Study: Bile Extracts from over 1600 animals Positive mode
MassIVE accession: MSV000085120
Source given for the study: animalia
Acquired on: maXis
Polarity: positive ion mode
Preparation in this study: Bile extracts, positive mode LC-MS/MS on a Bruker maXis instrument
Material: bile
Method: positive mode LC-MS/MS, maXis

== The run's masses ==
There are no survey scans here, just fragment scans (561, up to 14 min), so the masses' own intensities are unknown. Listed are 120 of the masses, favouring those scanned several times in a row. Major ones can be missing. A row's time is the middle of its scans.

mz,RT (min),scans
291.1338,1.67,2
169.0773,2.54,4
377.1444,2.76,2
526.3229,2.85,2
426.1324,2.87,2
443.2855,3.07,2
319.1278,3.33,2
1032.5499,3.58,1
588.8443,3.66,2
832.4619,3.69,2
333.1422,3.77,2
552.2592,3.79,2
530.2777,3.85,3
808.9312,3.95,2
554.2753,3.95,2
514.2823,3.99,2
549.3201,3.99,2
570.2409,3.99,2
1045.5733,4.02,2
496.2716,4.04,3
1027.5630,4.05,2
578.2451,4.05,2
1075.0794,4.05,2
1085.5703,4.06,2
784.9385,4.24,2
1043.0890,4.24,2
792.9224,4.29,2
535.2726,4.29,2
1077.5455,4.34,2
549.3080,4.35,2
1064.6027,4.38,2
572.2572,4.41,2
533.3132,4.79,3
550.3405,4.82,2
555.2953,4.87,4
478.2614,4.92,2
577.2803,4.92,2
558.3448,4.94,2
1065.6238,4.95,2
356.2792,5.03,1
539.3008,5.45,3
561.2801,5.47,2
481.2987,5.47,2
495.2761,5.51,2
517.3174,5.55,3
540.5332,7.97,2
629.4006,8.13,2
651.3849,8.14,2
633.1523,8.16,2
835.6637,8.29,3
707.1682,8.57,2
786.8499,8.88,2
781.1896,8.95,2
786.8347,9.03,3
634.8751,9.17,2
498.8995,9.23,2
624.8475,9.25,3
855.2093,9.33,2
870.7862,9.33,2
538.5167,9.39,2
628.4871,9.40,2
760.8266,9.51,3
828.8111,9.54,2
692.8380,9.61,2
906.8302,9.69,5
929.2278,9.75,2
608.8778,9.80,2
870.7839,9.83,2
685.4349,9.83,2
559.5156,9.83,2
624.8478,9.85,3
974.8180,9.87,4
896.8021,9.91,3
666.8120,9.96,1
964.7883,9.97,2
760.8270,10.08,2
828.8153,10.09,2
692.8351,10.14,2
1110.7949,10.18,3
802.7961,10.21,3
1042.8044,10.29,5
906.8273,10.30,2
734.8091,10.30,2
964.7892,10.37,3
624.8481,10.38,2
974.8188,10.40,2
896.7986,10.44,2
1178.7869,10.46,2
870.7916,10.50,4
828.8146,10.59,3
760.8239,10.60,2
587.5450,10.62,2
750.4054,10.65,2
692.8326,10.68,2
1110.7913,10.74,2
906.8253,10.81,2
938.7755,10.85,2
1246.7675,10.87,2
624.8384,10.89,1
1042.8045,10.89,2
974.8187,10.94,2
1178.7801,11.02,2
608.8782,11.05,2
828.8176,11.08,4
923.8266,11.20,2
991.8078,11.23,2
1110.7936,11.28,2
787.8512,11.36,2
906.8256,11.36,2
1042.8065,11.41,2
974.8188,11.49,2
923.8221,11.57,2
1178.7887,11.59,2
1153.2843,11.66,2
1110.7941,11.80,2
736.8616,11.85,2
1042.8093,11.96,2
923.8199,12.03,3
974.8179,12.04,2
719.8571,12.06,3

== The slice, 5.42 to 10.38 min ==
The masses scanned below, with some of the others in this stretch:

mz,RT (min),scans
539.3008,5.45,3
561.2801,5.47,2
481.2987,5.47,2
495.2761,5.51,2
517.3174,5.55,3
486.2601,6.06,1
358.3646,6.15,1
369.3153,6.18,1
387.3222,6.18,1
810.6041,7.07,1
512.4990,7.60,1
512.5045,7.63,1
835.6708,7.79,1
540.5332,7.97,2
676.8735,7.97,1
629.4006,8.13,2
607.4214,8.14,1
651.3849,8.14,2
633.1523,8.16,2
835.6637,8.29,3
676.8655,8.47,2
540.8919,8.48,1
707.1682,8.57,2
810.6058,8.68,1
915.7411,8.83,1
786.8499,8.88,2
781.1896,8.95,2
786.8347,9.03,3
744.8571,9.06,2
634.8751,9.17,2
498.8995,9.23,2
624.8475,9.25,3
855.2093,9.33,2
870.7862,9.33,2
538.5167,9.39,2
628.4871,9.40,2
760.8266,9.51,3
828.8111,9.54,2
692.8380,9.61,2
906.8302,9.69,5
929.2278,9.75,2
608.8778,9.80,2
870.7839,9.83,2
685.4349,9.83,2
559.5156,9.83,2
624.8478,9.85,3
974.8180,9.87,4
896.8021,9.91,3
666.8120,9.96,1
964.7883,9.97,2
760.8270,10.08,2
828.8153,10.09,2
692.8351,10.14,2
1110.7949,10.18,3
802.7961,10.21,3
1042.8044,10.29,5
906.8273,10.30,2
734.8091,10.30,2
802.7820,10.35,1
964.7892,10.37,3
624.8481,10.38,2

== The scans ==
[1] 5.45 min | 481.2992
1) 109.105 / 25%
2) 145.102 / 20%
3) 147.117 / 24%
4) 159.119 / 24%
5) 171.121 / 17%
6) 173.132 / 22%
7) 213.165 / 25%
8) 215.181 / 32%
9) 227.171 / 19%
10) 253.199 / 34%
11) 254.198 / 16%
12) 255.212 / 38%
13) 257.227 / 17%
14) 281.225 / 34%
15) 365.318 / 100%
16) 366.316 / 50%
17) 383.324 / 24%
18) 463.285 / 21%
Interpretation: Likely formula C27H48O7S ([M+H-2H2O]+, ion C27H45O5S+). Confidence 0.77. Likely class: Steroids and steroid derivatives. A better scan would help confirm this.
Peak formulas, by exact mass:
145.102: C11H13+
147.117: C11H15+
159.119: C9H19S+
171.121: C10H19S+
173.132: C13H17+
215.181: C13H27S+
253.199: C16H29S+
281.225: C21H29+
463.285: C27H43O4S+

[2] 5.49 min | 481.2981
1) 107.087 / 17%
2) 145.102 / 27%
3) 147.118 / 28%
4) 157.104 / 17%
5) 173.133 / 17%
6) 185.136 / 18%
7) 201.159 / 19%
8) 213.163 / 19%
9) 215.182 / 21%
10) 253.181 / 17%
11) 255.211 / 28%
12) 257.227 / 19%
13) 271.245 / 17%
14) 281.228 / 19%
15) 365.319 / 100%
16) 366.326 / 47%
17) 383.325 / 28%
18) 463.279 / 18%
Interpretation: Likely formula C27H48O7S ([M+H-2H2O]+, ion C27H45O5S+). Confidence 0.77. Likely class: Steroids and steroid derivatives. A better scan would help confirm this.
Peak formulas, by exact mass:
145.102: C11H13+
147.118: C11H15+
157.104: C9H17S+
173.133: C13H17+
185.136: C11H21S+
213.163: C16H21+
215.182: C13H27S+
253.181: C15H25O3+
255.211: C19H27+
257.227: C19H29+
271.245: C17H35S+

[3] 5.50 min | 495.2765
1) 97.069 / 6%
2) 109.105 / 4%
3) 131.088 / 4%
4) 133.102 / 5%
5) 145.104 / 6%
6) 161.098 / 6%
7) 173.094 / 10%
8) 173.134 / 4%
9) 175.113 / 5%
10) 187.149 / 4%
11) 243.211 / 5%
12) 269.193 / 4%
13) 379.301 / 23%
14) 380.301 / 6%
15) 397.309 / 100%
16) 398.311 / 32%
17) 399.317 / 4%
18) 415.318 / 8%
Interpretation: Best ion formula, uncertain: C27H43O6S+. Confidence 0.65. Likely class: Steroids and steroid derivatives.
Peak formulas, by exact mass:
131.088: C7H15S+
133.102: C10H13+
145.104: C8H17S+
173.134: C10H21S+
175.113: C9H19OS+
243.211: C18H27+
269.193: C16H29OS+
379.301: C24H43OS+
397.309: C27H41O2+
415.318: C27H43O3+

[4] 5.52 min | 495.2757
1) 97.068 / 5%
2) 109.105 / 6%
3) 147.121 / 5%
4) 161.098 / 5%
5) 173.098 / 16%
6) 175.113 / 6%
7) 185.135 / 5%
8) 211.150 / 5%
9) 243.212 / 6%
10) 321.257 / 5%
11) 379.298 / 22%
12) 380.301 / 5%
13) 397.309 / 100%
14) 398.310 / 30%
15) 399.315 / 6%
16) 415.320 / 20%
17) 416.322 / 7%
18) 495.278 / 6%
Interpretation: Best ion formula, uncertain: C27H43O6S+. Confidence 0.65. Likely class: Steroids and steroid derivatives.
Peak formulas, by exact mass:
147.121: C8H19S+
161.098: C8H17OS+
173.098: C9H17OS+
185.135: C11H21S+
211.150: C13H23S+
321.257: C24H33+
397.309: C27H41O2+
415.320: C27H43O3+
495.278: C27H43O6S+ (precursor)

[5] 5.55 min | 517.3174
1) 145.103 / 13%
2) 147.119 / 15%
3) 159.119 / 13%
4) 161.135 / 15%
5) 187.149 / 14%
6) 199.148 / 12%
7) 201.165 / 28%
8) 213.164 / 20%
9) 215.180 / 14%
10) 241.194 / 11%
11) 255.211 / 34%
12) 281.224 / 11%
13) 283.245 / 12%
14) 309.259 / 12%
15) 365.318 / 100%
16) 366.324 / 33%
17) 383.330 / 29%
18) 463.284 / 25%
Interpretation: Likely formula C27H48O7S ([M+H]+, ion C27H49O7S+). Confidence 0.95. Likely class: Steroids and steroid derivatives.
Peak formulas, by exact mass:
145.103: C8H17S+
147.119: C8H19S+
159.119: C9H19S+
161.135: C9H21S+
187.149: C14H19+
199.148: C15H19+
201.165: C15H21+
213.164: C16H21+
215.180: C16H23+
241.194: C18H25+
255.211: C19H27+
281.224: C21H29+
283.245: C18H35S+
309.259: C20H37S+
463.284: C27H43O4S+

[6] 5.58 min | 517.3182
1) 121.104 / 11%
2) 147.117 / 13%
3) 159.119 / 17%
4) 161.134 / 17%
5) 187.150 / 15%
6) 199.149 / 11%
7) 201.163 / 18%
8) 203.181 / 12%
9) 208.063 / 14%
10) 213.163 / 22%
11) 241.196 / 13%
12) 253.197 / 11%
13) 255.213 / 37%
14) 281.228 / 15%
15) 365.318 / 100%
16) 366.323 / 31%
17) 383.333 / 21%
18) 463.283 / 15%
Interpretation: Likely formula C27H48O7S ([M+H]+, ion C27H49O7S+). Confidence 0.94. Likely class: Steroids and steroid derivatives.
Peak formulas, by exact mass:
147.117: C11H15+
159.119: C9H19S+
201.163: C15H21+
213.163: C16H21+
253.197: C16H29S+
255.213: C16H31S+
383.333: C24H47OS+
463.283: C27H43O4S+

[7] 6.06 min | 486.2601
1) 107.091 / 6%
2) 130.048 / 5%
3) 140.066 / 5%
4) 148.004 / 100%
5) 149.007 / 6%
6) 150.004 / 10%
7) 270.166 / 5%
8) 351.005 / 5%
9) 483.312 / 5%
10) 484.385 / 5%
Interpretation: Best ion formula, uncertain: C24H41NO7P+. May be an in-source fragment. Confidence 0.71.

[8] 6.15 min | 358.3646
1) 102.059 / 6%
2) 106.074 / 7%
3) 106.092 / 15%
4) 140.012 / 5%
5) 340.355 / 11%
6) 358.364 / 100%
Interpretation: Composition C22H48NO2+; not identified further. A better scan would help confirm this.

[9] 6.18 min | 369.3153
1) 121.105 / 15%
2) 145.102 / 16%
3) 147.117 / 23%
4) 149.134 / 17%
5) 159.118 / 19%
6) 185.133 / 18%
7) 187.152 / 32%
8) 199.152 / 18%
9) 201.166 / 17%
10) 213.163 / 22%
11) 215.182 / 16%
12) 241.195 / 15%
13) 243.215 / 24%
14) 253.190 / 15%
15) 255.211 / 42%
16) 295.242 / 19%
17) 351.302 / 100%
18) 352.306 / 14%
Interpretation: Neutral losses: H2O to 351.302. By mass alone: 147.117 C11H15+.

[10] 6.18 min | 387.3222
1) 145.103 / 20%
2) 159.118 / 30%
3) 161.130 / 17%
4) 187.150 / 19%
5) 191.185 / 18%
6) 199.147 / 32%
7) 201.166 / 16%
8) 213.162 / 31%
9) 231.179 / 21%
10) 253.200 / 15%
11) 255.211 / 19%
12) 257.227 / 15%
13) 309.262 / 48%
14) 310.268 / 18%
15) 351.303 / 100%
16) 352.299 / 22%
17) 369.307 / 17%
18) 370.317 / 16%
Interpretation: Neutral losses: 2 H2O to 351.303.

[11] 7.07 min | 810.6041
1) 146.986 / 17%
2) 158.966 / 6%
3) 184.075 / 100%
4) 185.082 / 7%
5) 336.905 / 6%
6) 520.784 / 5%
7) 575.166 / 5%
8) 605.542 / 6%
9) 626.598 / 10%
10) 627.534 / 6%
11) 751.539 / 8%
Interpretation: Best ion formula, uncertain: C46H85NO8P+. Confidence 0.59.
Peak formulas, by exact mass:
184.075: C12H10NO+
185.082: C9H13O4+
627.534: C41H71O4+

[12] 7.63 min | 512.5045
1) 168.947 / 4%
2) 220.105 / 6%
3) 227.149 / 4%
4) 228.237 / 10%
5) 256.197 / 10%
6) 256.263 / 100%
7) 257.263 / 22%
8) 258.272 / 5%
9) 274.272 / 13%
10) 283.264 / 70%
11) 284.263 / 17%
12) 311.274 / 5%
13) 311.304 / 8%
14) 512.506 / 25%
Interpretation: Composition C32H66NO3+; not identified further. A better scan would help confirm this. Confidence 0.97.
Peak formulas, by exact mass:
256.263: C16H34NO+
274.272: C16H36NO2+
283.264: C18H35O2+
512.506: C32H66NO3+ (precursor)

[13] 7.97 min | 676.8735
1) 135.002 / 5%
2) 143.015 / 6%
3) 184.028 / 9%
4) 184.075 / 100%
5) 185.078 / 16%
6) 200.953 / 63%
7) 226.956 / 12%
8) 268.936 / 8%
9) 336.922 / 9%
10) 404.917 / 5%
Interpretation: Likely inorganic or metal-containing ion. Confidence 0.80.

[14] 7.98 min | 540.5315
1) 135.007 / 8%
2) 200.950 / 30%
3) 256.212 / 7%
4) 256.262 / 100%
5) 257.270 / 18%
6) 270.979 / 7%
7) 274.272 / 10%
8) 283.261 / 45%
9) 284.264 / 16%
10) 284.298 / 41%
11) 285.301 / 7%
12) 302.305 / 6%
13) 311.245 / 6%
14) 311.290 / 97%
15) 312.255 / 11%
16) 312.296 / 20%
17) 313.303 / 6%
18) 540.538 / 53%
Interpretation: Composition C34H70NO3+; not identified further. A better scan would help confirm this.

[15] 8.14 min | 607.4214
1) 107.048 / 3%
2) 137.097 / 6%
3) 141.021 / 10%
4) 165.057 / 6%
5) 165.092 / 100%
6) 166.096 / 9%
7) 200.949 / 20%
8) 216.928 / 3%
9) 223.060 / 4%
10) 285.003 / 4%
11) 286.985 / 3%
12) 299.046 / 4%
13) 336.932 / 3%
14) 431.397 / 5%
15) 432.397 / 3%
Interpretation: Best ion formula, uncertain: C35H59O8+. This ion alone may not settle the call. Confidence 0.63.
Peak formulas, by exact mass:
137.097: C9H13O+
165.092: C10H13O2+
223.060: C11H11O5+

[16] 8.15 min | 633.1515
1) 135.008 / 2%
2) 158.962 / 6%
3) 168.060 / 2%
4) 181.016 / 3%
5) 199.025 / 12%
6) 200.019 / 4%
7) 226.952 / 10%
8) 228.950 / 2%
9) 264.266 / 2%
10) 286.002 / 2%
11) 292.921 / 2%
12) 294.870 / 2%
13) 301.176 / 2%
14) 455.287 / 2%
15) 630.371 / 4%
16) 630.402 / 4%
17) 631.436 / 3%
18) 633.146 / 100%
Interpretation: Likely siloxane background ion. A better scan would help confirm this. Confidence 0.93.

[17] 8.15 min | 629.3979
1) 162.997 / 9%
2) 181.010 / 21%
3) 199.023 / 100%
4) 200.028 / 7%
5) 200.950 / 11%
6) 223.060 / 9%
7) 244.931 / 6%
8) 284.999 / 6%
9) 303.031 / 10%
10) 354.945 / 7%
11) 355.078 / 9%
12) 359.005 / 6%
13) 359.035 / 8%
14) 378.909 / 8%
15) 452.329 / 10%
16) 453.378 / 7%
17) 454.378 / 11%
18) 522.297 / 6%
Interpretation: Best ion formula, uncertain: C35H58NaO8+. A better scan would help confirm this. Confidence 0.75.
Peak formulas, by exact mass:
181.010: C6H6NaO5+
223.060: C11H11O5+

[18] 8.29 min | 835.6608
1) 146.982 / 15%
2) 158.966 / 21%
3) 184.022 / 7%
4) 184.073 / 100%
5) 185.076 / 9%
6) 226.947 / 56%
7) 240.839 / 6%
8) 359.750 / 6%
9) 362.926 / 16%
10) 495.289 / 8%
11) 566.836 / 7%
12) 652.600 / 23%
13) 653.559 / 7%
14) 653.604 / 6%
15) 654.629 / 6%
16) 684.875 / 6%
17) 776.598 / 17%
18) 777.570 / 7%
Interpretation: Best ion formula, uncertain: C47H93N2NaO6P+. A better scan would help confirm this. Confidence 0.87.
Peak formulas, by exact mass:
146.982: C2H5NaO4P+
776.598: C44H84NNaO6P+

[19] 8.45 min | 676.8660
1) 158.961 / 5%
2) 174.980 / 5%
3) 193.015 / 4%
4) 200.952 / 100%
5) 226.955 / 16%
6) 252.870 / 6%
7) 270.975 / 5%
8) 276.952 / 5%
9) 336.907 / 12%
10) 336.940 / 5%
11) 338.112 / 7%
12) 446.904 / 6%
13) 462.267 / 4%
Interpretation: Likely inorganic or metal-containing ion. Confidence 0.80.

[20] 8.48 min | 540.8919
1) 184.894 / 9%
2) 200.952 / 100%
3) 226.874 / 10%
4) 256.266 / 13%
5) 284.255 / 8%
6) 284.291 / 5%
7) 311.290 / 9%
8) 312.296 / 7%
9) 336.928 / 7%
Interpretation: Likely inorganic or metal-containing ion. Confidence 0.80.

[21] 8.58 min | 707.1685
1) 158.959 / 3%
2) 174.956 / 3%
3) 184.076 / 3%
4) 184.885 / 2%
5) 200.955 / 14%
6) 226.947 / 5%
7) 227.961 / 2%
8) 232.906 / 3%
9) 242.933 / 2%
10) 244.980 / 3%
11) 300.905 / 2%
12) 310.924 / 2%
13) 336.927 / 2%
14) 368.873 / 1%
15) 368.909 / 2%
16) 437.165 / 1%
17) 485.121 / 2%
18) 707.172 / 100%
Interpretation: Likely siloxane background ion. A better scan would help confirm this. Confidence 0.93.

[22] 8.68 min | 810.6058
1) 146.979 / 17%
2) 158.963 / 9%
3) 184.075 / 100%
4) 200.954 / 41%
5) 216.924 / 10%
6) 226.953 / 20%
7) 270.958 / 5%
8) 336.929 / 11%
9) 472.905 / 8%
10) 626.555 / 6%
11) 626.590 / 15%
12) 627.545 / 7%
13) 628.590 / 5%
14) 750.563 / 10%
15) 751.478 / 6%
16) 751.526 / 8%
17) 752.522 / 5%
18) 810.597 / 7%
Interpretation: Probably PC 38:4, C46H84NO8P, as [M+H]+. A better scan would help confirm this. Confidence 0.87.
Peak formulas, by exact mass:
184.075: C12H10NO+
751.526: C43H76O8P+
752.522: C42H75NO8P+
810.597: C46H85NO8P+ (precursor)

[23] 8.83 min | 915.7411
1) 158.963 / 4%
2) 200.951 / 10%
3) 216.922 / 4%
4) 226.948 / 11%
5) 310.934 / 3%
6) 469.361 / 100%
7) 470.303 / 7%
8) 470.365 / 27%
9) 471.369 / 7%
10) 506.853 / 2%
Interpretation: Best ion formula, uncertain: C58H100NaO6+. A better scan would help confirm this. Confidence 0.74.
Peak formulas, by exact mass:
469.361: C29H50NaO3+

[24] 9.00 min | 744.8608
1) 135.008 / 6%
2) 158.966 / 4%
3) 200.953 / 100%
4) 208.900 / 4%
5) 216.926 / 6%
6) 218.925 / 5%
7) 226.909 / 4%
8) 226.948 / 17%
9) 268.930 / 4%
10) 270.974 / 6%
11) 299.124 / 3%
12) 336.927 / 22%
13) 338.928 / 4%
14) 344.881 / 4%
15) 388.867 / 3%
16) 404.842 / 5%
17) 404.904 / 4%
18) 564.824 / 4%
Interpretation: Reads as salt cluster ion (C8H13O22PNa11+). Confidence 0.62.

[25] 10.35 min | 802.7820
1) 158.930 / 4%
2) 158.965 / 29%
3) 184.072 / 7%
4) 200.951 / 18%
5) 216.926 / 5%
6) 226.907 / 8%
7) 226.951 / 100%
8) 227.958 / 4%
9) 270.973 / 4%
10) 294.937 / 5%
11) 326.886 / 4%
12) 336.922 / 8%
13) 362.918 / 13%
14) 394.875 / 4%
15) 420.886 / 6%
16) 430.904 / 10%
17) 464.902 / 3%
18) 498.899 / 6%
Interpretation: Reads as salt cluster ion (C9H13O20Cl2Na11K+). Confidence 0.68.

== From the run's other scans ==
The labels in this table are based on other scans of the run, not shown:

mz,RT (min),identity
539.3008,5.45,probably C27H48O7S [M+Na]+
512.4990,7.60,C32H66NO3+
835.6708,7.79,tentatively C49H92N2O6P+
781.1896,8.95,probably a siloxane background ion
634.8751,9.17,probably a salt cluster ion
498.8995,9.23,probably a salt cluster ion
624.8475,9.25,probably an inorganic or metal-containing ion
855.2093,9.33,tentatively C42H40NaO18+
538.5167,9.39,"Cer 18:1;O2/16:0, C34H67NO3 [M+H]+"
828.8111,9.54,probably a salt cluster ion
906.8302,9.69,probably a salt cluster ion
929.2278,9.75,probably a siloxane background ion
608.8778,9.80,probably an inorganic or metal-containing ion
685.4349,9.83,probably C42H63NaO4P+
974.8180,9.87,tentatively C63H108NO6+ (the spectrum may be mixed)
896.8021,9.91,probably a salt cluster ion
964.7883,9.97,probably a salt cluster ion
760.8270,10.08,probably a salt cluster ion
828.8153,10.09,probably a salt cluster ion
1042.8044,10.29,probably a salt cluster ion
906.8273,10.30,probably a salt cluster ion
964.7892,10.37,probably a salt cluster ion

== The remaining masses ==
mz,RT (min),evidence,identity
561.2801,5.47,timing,probably [M+2Na-H]+ of the molecule that gives 517.3174 (C27H48O7S)
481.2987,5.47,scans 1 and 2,probably C27H48O7S [M+H-2H2O]+
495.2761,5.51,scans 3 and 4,tentatively C27H43O6S+
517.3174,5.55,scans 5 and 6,probably C27H48O7S [M+H]+
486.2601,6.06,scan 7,tentatively C24H41NO7P+
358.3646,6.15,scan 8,probably C22H48NO2+
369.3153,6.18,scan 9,unassigned
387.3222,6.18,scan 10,unassigned
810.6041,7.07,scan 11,tentatively C46H85NO8P+
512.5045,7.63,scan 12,probably C32H66NO3+
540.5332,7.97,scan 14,probably C34H70NO3+
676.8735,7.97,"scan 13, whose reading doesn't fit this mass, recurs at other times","unassigned (perhaps background, or a peak's tail)"
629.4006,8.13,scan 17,tentatively C35H58NaO8+
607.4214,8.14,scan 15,tentatively C35H59O8+
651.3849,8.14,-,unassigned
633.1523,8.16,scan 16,probably a siloxane background ion
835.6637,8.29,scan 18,tentatively C47H93N2NaO6P+
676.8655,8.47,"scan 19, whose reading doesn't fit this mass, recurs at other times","unassigned (perhaps background, or a peak's tail)"
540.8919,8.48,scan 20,probably an inorganic or metal-containing ion
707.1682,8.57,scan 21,probably a siloxane background ion
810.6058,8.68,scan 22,"likely PC 38:4, C46H84NO8P [M+H]+"
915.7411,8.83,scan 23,tentatively C58H100NaO6+
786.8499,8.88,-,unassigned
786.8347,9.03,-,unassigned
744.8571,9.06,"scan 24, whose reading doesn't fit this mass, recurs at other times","unassigned (perhaps background, or a peak's tail)"
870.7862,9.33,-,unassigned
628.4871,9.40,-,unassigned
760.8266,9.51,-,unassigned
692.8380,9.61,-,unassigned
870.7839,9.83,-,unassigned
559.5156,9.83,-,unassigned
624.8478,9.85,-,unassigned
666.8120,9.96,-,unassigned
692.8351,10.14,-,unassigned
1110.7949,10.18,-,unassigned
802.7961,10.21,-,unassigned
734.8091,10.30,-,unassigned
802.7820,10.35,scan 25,probably a salt cluster ion
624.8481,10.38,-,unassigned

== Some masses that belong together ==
- At 5.55 min, 2 masses probably come from one molecule, C27H48O7S: 517.3174 [M+H]+ and 561.2801 [M+2Na-H]+.